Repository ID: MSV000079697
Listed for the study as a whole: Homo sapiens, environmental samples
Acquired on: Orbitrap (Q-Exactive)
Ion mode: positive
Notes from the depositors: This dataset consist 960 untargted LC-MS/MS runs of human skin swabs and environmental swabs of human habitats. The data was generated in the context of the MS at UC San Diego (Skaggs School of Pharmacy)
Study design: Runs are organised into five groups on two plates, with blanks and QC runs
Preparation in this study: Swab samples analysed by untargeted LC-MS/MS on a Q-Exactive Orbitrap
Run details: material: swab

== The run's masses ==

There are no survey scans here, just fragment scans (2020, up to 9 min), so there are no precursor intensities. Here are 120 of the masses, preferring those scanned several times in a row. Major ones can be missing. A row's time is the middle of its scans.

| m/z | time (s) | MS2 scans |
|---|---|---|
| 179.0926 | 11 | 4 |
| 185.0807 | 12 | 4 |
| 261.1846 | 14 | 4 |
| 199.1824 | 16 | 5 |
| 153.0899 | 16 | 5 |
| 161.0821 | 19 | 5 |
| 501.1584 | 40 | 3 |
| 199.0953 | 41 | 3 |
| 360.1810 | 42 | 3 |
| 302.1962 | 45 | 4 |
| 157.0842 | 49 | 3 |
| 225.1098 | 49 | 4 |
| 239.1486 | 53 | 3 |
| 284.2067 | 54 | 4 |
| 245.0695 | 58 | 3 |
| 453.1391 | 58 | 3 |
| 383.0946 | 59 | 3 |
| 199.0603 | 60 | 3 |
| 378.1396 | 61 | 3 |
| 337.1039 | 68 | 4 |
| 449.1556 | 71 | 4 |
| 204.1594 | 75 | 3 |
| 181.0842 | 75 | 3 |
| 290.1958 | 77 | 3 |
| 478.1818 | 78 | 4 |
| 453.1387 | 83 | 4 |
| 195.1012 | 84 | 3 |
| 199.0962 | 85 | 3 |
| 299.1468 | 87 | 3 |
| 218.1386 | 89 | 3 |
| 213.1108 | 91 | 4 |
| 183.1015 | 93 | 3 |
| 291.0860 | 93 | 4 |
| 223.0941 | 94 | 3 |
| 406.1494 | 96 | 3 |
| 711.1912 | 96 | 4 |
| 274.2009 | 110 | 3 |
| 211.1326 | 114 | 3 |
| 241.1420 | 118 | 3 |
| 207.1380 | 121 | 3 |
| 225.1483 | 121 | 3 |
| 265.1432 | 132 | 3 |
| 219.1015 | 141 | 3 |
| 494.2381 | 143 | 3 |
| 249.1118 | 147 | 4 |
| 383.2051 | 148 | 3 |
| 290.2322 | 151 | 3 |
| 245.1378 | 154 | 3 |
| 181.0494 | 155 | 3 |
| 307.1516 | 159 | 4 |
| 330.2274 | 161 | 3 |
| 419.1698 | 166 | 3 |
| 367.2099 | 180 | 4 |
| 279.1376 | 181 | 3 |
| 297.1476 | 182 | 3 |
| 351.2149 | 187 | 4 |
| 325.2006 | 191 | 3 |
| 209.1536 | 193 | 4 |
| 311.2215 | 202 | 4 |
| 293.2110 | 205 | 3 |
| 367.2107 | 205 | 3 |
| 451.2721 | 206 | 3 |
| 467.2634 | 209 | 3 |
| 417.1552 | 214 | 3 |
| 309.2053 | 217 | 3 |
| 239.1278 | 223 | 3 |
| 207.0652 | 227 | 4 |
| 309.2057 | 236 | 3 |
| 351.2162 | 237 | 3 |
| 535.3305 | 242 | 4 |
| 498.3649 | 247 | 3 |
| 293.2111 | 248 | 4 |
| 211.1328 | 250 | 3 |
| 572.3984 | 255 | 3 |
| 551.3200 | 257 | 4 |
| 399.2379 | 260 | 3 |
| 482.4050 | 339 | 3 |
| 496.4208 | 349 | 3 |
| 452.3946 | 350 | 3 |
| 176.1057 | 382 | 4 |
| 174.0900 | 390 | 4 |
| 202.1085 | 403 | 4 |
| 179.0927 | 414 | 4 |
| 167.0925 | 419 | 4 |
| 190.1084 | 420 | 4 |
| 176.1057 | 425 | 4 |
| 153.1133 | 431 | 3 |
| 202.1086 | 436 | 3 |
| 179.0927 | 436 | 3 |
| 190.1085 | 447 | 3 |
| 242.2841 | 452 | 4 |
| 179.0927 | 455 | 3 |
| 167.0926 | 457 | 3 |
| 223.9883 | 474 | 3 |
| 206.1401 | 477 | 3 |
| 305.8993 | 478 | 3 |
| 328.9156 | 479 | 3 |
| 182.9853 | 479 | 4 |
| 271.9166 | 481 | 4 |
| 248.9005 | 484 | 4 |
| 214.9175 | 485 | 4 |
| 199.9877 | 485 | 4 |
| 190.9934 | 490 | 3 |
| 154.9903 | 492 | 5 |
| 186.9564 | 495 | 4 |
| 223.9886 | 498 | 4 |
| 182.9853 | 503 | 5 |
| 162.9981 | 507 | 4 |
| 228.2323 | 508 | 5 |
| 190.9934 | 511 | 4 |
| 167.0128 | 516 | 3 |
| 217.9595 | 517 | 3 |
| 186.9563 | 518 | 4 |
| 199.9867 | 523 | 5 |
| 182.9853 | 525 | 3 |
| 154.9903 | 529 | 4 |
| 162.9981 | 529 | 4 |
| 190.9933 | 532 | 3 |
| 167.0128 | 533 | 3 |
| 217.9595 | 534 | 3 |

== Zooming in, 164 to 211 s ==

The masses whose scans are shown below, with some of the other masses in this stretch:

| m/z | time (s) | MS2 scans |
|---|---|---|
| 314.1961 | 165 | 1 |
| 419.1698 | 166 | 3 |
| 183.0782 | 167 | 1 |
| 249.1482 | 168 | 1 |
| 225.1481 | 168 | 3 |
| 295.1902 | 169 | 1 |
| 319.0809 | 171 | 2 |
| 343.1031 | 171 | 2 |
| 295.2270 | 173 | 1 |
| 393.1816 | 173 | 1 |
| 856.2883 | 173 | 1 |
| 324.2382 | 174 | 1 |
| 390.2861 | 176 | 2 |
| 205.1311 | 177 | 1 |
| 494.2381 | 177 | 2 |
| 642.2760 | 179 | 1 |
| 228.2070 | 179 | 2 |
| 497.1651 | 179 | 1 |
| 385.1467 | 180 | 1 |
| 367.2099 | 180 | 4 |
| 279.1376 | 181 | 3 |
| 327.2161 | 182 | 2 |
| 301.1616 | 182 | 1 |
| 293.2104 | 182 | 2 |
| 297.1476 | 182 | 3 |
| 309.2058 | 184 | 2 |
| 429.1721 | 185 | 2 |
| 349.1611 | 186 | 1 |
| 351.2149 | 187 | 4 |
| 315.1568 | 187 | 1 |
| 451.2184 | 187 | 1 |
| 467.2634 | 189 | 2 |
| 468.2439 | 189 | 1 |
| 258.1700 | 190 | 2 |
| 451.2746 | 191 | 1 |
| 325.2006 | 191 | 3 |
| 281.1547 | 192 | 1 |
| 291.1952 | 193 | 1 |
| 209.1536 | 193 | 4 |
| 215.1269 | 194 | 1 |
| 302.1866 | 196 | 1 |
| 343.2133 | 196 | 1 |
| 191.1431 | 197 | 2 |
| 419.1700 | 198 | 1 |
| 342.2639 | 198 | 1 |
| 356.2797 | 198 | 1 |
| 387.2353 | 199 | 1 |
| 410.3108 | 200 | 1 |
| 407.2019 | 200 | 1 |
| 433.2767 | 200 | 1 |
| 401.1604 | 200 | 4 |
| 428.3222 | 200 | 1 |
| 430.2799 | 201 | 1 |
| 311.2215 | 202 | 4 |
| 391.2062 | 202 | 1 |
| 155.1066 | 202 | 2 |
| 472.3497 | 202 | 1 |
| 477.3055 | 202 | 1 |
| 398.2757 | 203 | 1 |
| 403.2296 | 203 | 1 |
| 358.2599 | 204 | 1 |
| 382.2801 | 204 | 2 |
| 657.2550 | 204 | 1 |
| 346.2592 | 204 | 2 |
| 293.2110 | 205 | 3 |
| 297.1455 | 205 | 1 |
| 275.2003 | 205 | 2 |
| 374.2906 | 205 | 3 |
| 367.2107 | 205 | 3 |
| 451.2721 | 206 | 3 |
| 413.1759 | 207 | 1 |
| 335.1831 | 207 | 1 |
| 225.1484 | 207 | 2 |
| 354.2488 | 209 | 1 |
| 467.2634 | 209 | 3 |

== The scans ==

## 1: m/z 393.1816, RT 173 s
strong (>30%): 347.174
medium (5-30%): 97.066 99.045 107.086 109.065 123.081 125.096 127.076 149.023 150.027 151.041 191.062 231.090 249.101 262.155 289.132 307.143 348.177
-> Formula C20H25FN2O5 ([M+H]+), rings plus double bonds: 9. No structure assigned.
Annotated peaks: 347.174 C19H25NO5+•; 307.143 C19H19N2O2+; 191.062 C10H8FN2O+; 151.041 C5H8FO4+; 149.023 C8H5O3+; 127.076 C7H11O2+; 99.045 C5H7O2+

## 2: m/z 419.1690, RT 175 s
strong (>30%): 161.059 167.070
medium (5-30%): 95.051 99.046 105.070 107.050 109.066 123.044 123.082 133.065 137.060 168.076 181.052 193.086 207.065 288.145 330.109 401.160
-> Likely formula C22H26O8 ([M+H]+, ion C22H27O8+). Estimated probability 0.91. Likely class: Furanoid lignans.
Annotated peaks: 401.160 C22H25O7+ (H2O lost); 207.065 C11H11O4+; 193.086 C11H13O3+; 167.070 C9H11O3+; 161.059 C10H9O2+; 137.060 C8H9O2+; 133.065 C9H9O+; 123.044 C7H7O2+; 107.050 C7H7O+; 105.070 C8H9+
Structure candidates for C22H26O8 [M+H]+, most likely first: 3,4-bis[(4-hydroxy-3,5-dimethoxyphenyl)methyl]oxolan-2-one, COc1cc(CC2COC(=O)C2Cc2cc(OC)c(O)c(OC)c2)cc(OC)c1O (in silico), p=0.11; not listed, p=0.89

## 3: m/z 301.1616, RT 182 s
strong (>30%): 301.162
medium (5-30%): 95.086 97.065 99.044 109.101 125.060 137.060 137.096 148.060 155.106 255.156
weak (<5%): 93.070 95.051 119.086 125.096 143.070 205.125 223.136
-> Neutral losses: CH2O2 to 255.156. Small ions: 137.096 C9H13O+, 119.086 C9H11+, 109.101 C8H13+, 99.044 C5H7O2+, 97.065 C6H9O+, 95.086 C7H11+, 93.070 C7H9+. Formula: undetermined. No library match.

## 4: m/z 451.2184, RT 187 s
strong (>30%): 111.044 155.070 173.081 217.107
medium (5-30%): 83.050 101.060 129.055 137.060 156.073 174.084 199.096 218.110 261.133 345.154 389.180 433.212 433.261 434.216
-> Likely formula C20H34O11 ([M+H]+, ion C20H35O11+). Estimated probability 0.98. Likely class: Carboxylic acids and derivatives.
Annotated peaks: 389.180 C18H29O9+ (C2H6O2 lost); 345.154 C16H25O8+ (C4H10O3 lost); 261.133 C12H21O6+ (C8H14O5 lost); 217.107 C10H17O5+; 199.096 C10H15O4+; 173.081 C8H13O4+; 155.070 C8H11O3+; 137.060 C8H9O2+; 129.055 C6H9O3+; 111.044 C6H7O2+; 101.060 C5H9O2+; 83.050 C5H7O+
Structure candidates for C20H34O11 [M+H]+, most likely first: O=C(O)CCCCC(=O)OCCOCCOC(=O)CCCCC(=O)OCCOCCO (in silico), p=0.08; O=C(CCCCC(=O)OCCOCCOC(=O)CCCCC(=O)OCCO)OCCO (in silico), p=0.06; not listed, p=0.86

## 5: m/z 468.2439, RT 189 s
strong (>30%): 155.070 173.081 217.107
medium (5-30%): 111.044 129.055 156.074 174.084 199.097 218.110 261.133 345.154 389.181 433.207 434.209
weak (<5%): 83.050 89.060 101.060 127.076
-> Appears at about the same time as scan 4, and together they fit one molecule, C20H34O11, as [M+H]+ there and [M+NH4]+ here. The ion is then C20H38NO11+.
Annotated peaks: 433.207 C20H33O10+ (H2O + NH3 lost); 389.181 C18H29O9+; 261.133 C12H21O6+; 217.107 C10H17O5+; 199.097 C10H15O4+; 173.081 C8H13O4+; 155.070 C8H11O3+; 129.055 C6H9O3+; 111.044 C6H7O2+; 101.060 C5H9O2+; 83.050 C5H7O+
Structure candidates for C20H34O11 [M+NH4]+, most likely first: O=C(O)CCCCC(=O)OCCOCCOCCOCCOC(=O)CCCCC(=O)O, p=0.07; O=C(CCCCC(=O)OCCOCCOC(=O)CCCCC(=O)OCCO)OCCO (in silico), p=0.05; not listed, p=0.88

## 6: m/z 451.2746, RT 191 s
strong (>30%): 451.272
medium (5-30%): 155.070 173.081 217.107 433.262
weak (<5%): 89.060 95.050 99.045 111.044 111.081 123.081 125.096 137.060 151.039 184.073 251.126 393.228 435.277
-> Small ions: 155.070 C8H11O3+, 111.081 C7H11O+, 111.044 C6H7O2+, 99.045 C5H7O2+, 95.050 C6H7O+, 89.060 C4H9O2+. Possible markers: 89.060 (polyethylene glycol unit). Formula: undetermined. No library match.

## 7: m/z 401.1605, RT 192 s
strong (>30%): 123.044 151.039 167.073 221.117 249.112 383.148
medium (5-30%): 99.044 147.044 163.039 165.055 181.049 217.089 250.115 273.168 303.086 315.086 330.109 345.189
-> Ion formula probably C22H25O7+. This scan alone may not settle the call. Estimated probability 0.81.
Annotated peaks: 383.148 C22H23O6+ (H2O lost); 330.109 C18H18O6+•; 315.086 C17H15O6+ (C5H10O lost); 303.086 C16H15O6+ (C6H10O lost); 249.112 C14H17O4+ (C8H8O3 lost); 221.117 C13H17O3+ (C9H8O4 lost); 181.049 C9H9O4+; 165.055 C9H9O3+; 163.039 C9H7O3+; 151.039 C8H7O3+; 147.044 C9H7O2+; 123.044 C7H7O2+; 99.044 C5H7O2+

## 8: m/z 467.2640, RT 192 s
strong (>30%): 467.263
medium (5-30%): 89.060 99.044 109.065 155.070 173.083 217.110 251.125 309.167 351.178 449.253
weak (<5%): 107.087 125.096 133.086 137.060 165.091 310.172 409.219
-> Neutral losses: H2O to 449.253. Small ions: 155.070 C8H11O3+, 133.086 C6H13O3+, 109.065 C7H9O+, 99.044 C5H7O2+, 89.060 C4H9O2+. Possible markers: 133.086 (polyethylene glycol unit), 89.060 (polyethylene glycol unit). Formula: undetermined. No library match.

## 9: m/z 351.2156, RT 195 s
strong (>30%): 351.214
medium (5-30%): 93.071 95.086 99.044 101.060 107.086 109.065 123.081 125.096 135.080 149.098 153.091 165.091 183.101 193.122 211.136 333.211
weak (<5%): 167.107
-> Candidate ion formulas, none certain: C20H31O5+ 0.61. Under C20H31O5+: fragment formulas: 193.122 C12H17O2+, 183.101 C10H15O3+, 167.107 C10H15O2+, 165.091 C10H13O2+, 153.091 C9H13O2+, 109.065 C7H9O+, 107.086 C8H11+, 101.060 C5H9O2+, 99.044 C5H7O2+, 95.086 C7H11+. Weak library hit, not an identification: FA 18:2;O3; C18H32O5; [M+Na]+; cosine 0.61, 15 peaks.

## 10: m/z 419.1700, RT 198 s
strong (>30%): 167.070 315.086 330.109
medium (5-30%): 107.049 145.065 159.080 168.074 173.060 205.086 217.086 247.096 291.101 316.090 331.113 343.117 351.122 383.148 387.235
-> [M+H]+ of C22H26O8; probably syringaresinol, COc1cc(C2OCC3C(c4cc(OC)c(O)c(OC)c4)OCC23)cc(OC)c1O or a near isomer. Estimated probability 0.80.
Annotated peaks: 383.148 C22H23O6+ (2 H2O lost); 351.122 C21H19O5+; 343.117 C19H19O6+ (C3H8O2 lost); 330.109 C18H18O6+•; 315.086 C17H15O6+ (C5H12O2 lost); 291.101 C19H15O3+; 247.096 C14H15O4+ (C8H12O4 lost); 217.086 C13H13O3+; 205.086 C12H13O3+; 173.060 C11H9O2+; 167.070 C9H11O3+; 159.080 C11H11O+; 145.065 C10H9O+; 107.049 C7H7O+
Structure candidates for C22H26O8 [M+H]+, most likely first: syringaresinol, COc1cc(C2OCC3C(c4cc(OC)c(O)c(OC)c4)OCC23)cc(OC)c1O, p=0.33; not listed, p=0.67

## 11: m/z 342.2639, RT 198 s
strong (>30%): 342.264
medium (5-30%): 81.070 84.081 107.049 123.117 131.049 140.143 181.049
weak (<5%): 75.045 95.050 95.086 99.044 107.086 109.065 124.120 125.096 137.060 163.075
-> Ion formula probably C19H36NO4+. Estimated probability 0.58.
Annotated peaks: 342.264 C19H36NO4+ (precursor); 163.075 C10H11O2+; 140.143 C9H18N+; 137.060 C8H9O2+; 131.049 C9H7O+; 123.117 C9H15+; 109.065 C7H9O+; 107.086 C8H11+; 107.049 C7H7O+; 99.044 C5H7O2+; 95.086 C7H11+; 95.050 C6H7O+; 84.081 C5H10N+; 81.070 C6H9+; 75.045 C3H7O2+

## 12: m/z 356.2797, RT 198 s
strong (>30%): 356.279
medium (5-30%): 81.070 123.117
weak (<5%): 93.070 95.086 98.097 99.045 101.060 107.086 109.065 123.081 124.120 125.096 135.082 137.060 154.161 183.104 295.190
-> Ion formula probably C20H38NO4+. Estimated probability 0.84.
Annotated peaks: 356.279 C20H38NO4+ (precursor); 137.060 C8H9O2+; 123.117 C9H15+; 109.065 C7H9O+; 107.086 C8H11+; 101.060 C5H9O2+; 99.045 C5H7O2+; 98.097 C6H12N+; 95.086 C7H11+; 93.070 C7H9+; 81.070 C6H9+

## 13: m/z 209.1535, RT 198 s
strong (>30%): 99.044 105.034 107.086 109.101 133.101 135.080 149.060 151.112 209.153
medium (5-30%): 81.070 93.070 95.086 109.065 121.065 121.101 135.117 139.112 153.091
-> Likely formula C13H20O2 ([M+H]+, ion C13H21O2+). Estimated probability 0.82.
Annotated peaks: 209.153 C13H21O2+ (precursor); 153.091 C9H13O2+ (C4H8 lost); 151.112 C10H15O+ (C3H6O lost); 139.112 C9H15O+ (C4H6O lost); 135.117 C10H15+ (C3H6O2 lost); 133.101 C10H13+ (C3H8O2 lost); 121.101 C9H13+ (C4H8O2 lost); 121.065 C8H9O+ (C5H12O lost); 109.101 C8H13+ (C5H8O2 lost); 109.065 C7H9O+ (C6H12O lost); 107.086 C8H11+ (C5H10O2 lost); 105.034 C7H5O+; 99.044 C5H7O2+ (C8H14 lost); 95.086 C7H11+ (C6H10O2 lost); 93.070 C7H9+ (C6H12O2 lost); 81.070 C6H9+ (C7H12O2 lost)
Structure candidates for C13H20O2 [M+H]+, most likely first: CC(=O)C=CC12OC1(C)CCCC2(C)C, p=0.09; CC1=CC(=O)CC(C)(C)C1C=CC(C)O, p=0.06; not listed, p=0.85

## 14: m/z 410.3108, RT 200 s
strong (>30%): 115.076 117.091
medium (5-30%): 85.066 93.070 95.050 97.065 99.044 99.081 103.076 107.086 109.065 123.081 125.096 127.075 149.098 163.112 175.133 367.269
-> Ion formula probably C20H44NO7+. Another ion of the same compound would help confirm this. Estimated probability 0.53.
Annotated peaks: 367.269 C18H39O7+ (C2H5N lost); 175.133 C9H19O3+; 163.112 C11H15O+; 127.075 C7H11O2+; 117.091 C6H13O2+; 115.076 C6H11O2+; 109.065 C7H9O+; 107.086 C8H11+; 103.076 C5H11O2+; 99.081 C6H11O+; 99.044 C5H7O2+; 97.065 C6H9O+; 95.050 C6H7O+; 93.070 C7H9+

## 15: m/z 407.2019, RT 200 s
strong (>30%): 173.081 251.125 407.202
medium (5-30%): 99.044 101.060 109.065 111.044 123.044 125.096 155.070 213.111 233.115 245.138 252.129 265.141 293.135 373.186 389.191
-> Ion formula probably C20H32NaO7+. This scan alone may not settle the call. Estimated probability 0.65.
Annotated peaks: 407.202 C20H32NaO7+ (precursor); 293.135 C14H22NaO5+ (C6H10O2 lost); 265.141 C13H22NaO4+ (C7H10O3 lost); 251.125 C12H20NaO4+ (C8H12O3 lost); 245.138 C12H21O5+ (C8H11NaO2 lost); 233.115 C12H18NaO3+ (C8H14O4 lost); 213.111 C11H17O4+ (C9H15NaO3 lost); 173.081 C8H13O4+; 155.070 C8H11O3+; 123.044 C7H7O2+; 111.044 C6H7O2+; 109.065 C7H9O+; 101.060 C5H9O2+; 99.044 C5H7O2+

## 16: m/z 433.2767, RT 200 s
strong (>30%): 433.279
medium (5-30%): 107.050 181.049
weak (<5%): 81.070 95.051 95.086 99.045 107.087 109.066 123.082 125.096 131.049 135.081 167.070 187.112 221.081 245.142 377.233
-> The ion is C20H42NaO8+. Another ion of the same compound would help confirm this.

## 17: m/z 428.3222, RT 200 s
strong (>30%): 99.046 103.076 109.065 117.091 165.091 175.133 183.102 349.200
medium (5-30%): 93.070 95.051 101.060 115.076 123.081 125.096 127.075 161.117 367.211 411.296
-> Ion formula probably C20H46NO8+. Estimated probability 0.59.
Annotated peaks: 411.296 C20H43O8+ (NH3 lost); 183.102 C10H15O3+; 175.133 C9H19O3+; 165.091 C10H13O2+; 161.117 C8H17O3+; 127.075 C7H11O2+; 117.091 C6H13O2+; 115.076 C6H11O2+; 109.065 C7H9O+; 103.076 C5H11O2+; 101.060 C5H9O2+; 93.070 C7H9+

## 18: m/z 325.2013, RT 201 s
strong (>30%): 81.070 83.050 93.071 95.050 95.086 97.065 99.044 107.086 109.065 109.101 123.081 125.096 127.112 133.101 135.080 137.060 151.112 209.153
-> Likely formula C18H28O5 ([M+H]+, ion C18H29O5+). Estimated probability 0.85.
Annotated peaks: 209.153 C13H21O2+ (C5H8O3 lost); 151.112 C10H15O+ (C8H14O4 lost); 137.060 C8H9O2+ (C10H20O3 lost); 133.101 C10H13+ (C8H16O5 lost); 127.112 C8H15O+ (C10H14O4 lost); 109.101 C8H13+; 109.065 C7H9O+; 107.086 C8H11+; 99.044 C5H7O2+; 97.065 C6H9O+; 95.086 C7H11+; 95.050 C6H7O+; 83.050 C5H7O+; 81.070 C6H9+
Structure candidates for C18H28O5 [M+H]+, most likely first: Hymeglusin, CC(=CC(=O)O)C=C(C)CC(C)CCCCC1OC(=O)C1CO, p=0.09; CC12CC3OCCCC3OC1CC1OC3CCCOC3CC1O2, p=0.05; not listed, p=0.86

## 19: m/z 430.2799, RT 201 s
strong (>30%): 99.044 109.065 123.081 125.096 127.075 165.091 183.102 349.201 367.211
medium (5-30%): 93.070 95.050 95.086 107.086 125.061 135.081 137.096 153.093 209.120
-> The ion is C22H40NO7+. This scan alone may not settle the call. Estimated probability 0.91.
Annotated peaks: 367.211 C20H31O6+; 349.201 C20H29O5+; 209.120 C15H15N+•; 183.102 C10H15O3+; 165.091 C10H13O2+; 137.096 C9H13O+; 127.075 C7H11O2+; 109.065 C7H9O+; 107.086 C8H11+; 99.044 C5H7O2+; 95.086 C7H11+; 95.050 C6H7O+; 93.070 C7H9+

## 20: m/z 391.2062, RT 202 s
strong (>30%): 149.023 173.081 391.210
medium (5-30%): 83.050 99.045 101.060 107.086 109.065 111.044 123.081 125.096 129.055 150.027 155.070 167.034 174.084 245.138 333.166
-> Ion formula probably C20H32NaO6+. Estimated probability 0.61.
Annotated peaks: 391.210 C20H32NaO6+ (precursor); 333.166 C17H26NaO5+ (C3H6O lost); 245.138 C12H21O5+ (C8H11NaO lost); 173.081 C8H13O4+; 167.034 C8H7O4+; 155.070 C8H11O3+; 149.023 C8H5O3+; 129.055 C6H9O3+; 111.044 C6H7O2+; 109.065 C7H9O+; 107.086 C8H11+; 101.060 C5H9O2+; 99.045 C5H7O2+; 83.050 C5H7O+

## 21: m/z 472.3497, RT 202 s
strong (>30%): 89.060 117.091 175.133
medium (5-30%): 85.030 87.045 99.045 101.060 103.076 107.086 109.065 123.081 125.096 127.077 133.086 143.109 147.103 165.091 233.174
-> The ion is C22H50NO9+. Estimated probability 0.98. Likely class: Organooxygen compounds.
Annotated peaks: 233.174 C12H25O4+; 175.133 C9H19O3+; 165.091 C10H13O2+; 133.086 C6H13O3+; 117.091 C6H13O2+; 109.065 C7H9O+; 107.086 C8H11+; 103.076 C5H11O2+; 101.060 C5H9O2+; 99.045 C5H7O2+; 89.060 C4H9O2+

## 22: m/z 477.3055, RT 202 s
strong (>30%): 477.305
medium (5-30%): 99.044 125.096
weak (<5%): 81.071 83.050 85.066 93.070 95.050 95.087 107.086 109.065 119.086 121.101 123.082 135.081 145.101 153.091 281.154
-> The ion is C22H46NaO9+. Another ion of the same compound would help confirm this.

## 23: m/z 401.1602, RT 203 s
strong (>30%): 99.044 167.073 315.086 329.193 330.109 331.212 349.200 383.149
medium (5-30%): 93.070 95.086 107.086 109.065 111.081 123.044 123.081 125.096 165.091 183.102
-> The ion is C22H25O7+. This scan alone may not settle the call. Estimated probability 0.96.
Annotated peaks: 383.149 C22H23O6+ (H2O lost); 330.109 C18H18O6+•; 315.086 C17H15O6+ (C5H10O lost); 183.102 C10H15O3+; 165.091 C10H13O2+; 123.044 C7H7O2+; 111.081 C7H11O+; 109.065 C7H9O+; 107.086 C8H11+; 99.044 C5H7O2+; 95.086 C7H11+; 93.070 C7H9+

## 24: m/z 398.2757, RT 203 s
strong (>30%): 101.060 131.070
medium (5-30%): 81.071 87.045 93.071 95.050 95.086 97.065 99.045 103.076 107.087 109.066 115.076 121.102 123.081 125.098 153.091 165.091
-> Likely formula C18H36O8 ([M+NH4]+, ion C18H40NO8+). This scan alone may not settle the call. Estimated probability 0.85.
Annotated peaks: 165.091 C10H13O2+; 153.091 C9H13O2+; 131.070 C6H11O3+; 121.102 C9H13+; 115.076 C6H11O2+; 103.076 C5H11O2+; 101.060 C5H9O2+; 99.045 C5H7O2+; 97.065 C6H9O+; 95.086 C7H11+; 95.050 C6H7O+; 93.071 C7H9+; 87.045 C4H7O2+

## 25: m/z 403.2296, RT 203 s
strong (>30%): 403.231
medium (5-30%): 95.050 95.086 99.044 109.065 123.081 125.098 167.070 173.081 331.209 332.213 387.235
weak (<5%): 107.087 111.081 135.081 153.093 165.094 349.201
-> Appears at about the same time as scan 24, and the two masses fit one molecule, C18H36O8, as [M+NH4]+ there and [M+Na]+ here. So this ion is probably C18H36NaO8+.
Annotated peaks: 403.231 C18H36NaO8+ (precursor); 331.209 C15H32NaO6+ (C3H4O2 lost); 173.081 C8H13O4+; 167.070 C9H11O3+; 111.081 C7H11O+; 109.065 C7H9O+; 99.044 C5H7O2+; 95.086 C7H11+; 95.050 C6H7O+
Structure candidates for C18H36O8 [M+Na]+, most likely first: CCC(C)COCCOCCOCCOCCOCCOCCC(=O)O, p=0.27; CCCCCOCCOCCOCCOCCOCCOCCC(=O)O, p=0.24; not listed, p=0.49

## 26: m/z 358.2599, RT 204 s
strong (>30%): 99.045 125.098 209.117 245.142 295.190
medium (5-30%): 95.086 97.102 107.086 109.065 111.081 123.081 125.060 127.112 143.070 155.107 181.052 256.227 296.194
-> Ion formula probably C19H36NO5+. This scan alone may not settle the call. Estimated probability 0.69.
Annotated peaks: 295.190 C17H27O4+; 256.227 C15H30NO2+ (C4H6O3 lost); 155.107 C9H15O2+; 143.070 C7H11O3+; 127.112 C8H15O+; 125.060 C7H9O2+; 111.081 C7H11O+; 109.065 C7H9O+; 107.086 C8H11+; 99.045 C5H7O2+; 97.102 C7H13+; 95.086 C7H11+

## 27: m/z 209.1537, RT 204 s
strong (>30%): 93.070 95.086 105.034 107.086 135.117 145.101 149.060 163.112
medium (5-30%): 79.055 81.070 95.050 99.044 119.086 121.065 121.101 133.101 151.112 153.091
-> The ion is C13H21O2+. Estimated probability 1.00.
Annotated peaks: 163.112 C11H15O+ (C2H6O lost); 153.091 C9H13O2+ (C4H8 lost); 151.112 C10H15O+ (C3H6O lost); 145.101 C11H13+; 135.117 C10H15+ (C3H6O2 lost); 133.101 C10H13+ (C3H8O2 lost); 121.101 C9H13+ (C4H8O2 lost); 121.065 C8H9O+ (C5H12O lost); 119.086 C9H11+ (C4H10O2 lost); 107.086 C8H11+ (C5H10O2 lost); 105.034 C7H5O+; 99.044 C5H7O2+ (C8H14 lost); 95.086 C7H11+ (C6H10O2 lost); 95.050 C6H7O+ (C7H14O lost); 93.070 C7H9+ (C6H12O2 lost); 81.070 C6H9+ (C7H12O2 lost); 79.055 C6H7+ (C7H14O2 lost)

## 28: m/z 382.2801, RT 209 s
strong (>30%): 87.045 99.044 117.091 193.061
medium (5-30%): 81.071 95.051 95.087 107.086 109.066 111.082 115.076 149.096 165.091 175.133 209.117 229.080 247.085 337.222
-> Likely formula C18H36O7 ([M+NH4]+, ion C18H40NO7+). This scan alone may not settle the call. Estimated probability 0.78.
Annotated peaks: 337.222 C16H33O7+ (C2H7N lost); 209.117 C12H17O3+; 175.133 C9H19O3+; 165.091 C10H13O2+; 149.096 C10H13O+; 117.091 C6H13O2+; 115.076 C6H11O2+; 107.086 C8H11+; 99.044 C5H7O2+; 87.045 C4H7O2+; 81.071 C6H9+

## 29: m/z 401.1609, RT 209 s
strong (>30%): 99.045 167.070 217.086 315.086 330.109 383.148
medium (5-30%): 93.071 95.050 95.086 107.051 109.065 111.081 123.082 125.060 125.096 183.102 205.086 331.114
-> The ion is C22H25O7+. This scan alone may not settle the call. Estimated probability 0.91.
Annotated peaks: 383.148 C22H23O6+ (H2O lost); 330.109 C18H18O6+•; 315.086 C17H15O6+ (C5H10O lost); 217.086 C13H13O3+ (C9H12O4 lost); 205.086 C12H13O3+ (C10H12O4 lost); 183.102 C10H15O3+; 167.070 C9H11O3+; 125.060 C7H9O2+; 111.081 C7H11O+; 109.065 C7H9O+; 99.045 C5H7O2+; 95.086 C7H11+; 95.050 C6H7O+

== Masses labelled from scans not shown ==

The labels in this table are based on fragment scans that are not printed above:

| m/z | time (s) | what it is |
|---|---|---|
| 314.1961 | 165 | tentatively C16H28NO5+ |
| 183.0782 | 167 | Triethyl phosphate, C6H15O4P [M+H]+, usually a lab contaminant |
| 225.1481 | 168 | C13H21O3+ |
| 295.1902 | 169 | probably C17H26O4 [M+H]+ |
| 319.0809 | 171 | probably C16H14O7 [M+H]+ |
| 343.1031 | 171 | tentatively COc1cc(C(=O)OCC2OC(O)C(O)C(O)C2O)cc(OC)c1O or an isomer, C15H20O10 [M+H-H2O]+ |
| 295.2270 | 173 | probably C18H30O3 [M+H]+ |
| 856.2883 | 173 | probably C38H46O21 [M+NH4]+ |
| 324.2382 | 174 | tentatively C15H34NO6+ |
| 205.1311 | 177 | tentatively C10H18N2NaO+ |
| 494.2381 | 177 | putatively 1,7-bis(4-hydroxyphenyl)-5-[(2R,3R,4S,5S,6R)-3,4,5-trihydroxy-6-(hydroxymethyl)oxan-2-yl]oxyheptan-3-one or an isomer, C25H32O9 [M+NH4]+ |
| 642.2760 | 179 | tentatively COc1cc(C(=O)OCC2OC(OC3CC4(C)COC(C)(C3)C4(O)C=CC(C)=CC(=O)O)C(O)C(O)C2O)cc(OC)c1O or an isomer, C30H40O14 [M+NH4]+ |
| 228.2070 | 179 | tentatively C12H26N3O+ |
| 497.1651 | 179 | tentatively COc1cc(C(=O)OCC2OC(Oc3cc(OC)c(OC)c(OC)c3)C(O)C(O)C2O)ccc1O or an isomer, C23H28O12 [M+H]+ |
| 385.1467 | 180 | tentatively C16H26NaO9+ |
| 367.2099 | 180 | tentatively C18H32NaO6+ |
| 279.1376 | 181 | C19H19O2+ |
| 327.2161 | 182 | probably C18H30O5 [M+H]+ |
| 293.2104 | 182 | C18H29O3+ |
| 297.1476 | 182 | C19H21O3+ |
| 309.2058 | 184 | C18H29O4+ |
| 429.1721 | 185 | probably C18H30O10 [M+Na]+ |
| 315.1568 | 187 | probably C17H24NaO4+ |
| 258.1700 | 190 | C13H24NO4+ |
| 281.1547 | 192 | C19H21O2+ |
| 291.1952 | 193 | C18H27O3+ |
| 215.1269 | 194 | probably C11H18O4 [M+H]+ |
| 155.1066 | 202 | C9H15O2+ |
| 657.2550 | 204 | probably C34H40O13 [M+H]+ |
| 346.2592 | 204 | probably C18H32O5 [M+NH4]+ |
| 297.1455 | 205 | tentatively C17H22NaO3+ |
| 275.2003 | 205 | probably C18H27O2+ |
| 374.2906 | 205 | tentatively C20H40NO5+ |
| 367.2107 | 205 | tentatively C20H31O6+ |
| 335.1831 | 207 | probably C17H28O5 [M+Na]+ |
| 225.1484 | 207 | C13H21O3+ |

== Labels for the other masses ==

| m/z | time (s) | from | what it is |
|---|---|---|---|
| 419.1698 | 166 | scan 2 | probably C22H26O8 [M+H]+ |
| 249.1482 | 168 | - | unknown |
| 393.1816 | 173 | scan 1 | probably C20H25FN2O5 [M+H]+ |
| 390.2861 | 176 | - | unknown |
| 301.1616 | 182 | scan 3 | unknown |
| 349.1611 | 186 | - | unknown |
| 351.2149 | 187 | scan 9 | unknown |
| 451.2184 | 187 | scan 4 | probably C20H34O11 [M+H]+ |
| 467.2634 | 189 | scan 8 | unknown |
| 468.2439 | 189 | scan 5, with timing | probably [M+NH4]+ of the molecule that gives 451.2184 (C20H34O11) |
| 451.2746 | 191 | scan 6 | unknown |
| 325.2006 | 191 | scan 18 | probably C18H28O5 [M+H]+ |
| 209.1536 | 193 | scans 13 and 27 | probably C13H20O2 [M+H]+ |
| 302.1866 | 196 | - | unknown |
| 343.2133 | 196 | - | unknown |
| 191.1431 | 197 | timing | probably [M+H-H2O]+ of the molecule that gives 209.1536 (C13H20O2) |
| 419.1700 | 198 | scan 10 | likely syringaresinol or an isomer, C22H26O8 [M+H]+ |
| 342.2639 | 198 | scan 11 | tentatively C19H36NO4+ |
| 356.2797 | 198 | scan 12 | tentatively C20H38NO4+ |
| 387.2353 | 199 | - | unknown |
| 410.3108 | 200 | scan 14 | tentatively C20H44NO7+ |
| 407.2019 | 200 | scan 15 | tentatively C20H32NaO7+ |
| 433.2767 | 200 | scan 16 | probably C20H42NaO8+ |
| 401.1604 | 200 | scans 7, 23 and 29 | tentatively C22H25O7+ |
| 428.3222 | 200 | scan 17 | tentatively C20H46NO8+ |
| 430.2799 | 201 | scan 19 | probably C22H40NO7+ |
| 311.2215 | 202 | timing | probably [M+H-H2O]+ of the molecule that gives 346.2592 (C18H32O5) |
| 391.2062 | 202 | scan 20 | tentatively C20H32NaO6+ |
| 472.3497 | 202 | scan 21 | C22H50NO9+ |
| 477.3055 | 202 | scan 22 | probably C22H46NaO9+ |
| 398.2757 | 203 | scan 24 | probably C18H36O8 [M+NH4]+ |
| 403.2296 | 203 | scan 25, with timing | probably [M+Na]+ of the molecule that gives 398.2757 (C18H36O8) |
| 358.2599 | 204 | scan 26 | tentatively C19H36NO5+ |
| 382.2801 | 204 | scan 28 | probably C18H36O7 [M+NH4]+ |
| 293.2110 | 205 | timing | probably [M+H-2H2O]+ of the molecule that gives 346.2592 (C18H32O5) |
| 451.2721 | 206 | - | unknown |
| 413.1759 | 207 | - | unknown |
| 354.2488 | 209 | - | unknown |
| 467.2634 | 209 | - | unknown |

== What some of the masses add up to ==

- At 187 s, 2 masses probably come from one molecule, C20H34O11: 451.2184 [M+H]+ and 468.2439 [M+NH4]+.
- At 193 s, 2 masses probably come from one molecule, C13H20O2: 209.1536 [M+H]+ and 191.1431 [M+H-H2O]+.
- At 203 s, 2 masses probably come from one molecule, C18H36O8: 398.2757 [M+NH4]+ and 403.2296 [M+Na]+.
- At 204 s, 3 masses probably come from one molecule, C18H32O5: 346.2592 [M+NH4]+, 311.2215 [M+H-H2O]+ and 293.2110 [M+H-2H2O]+.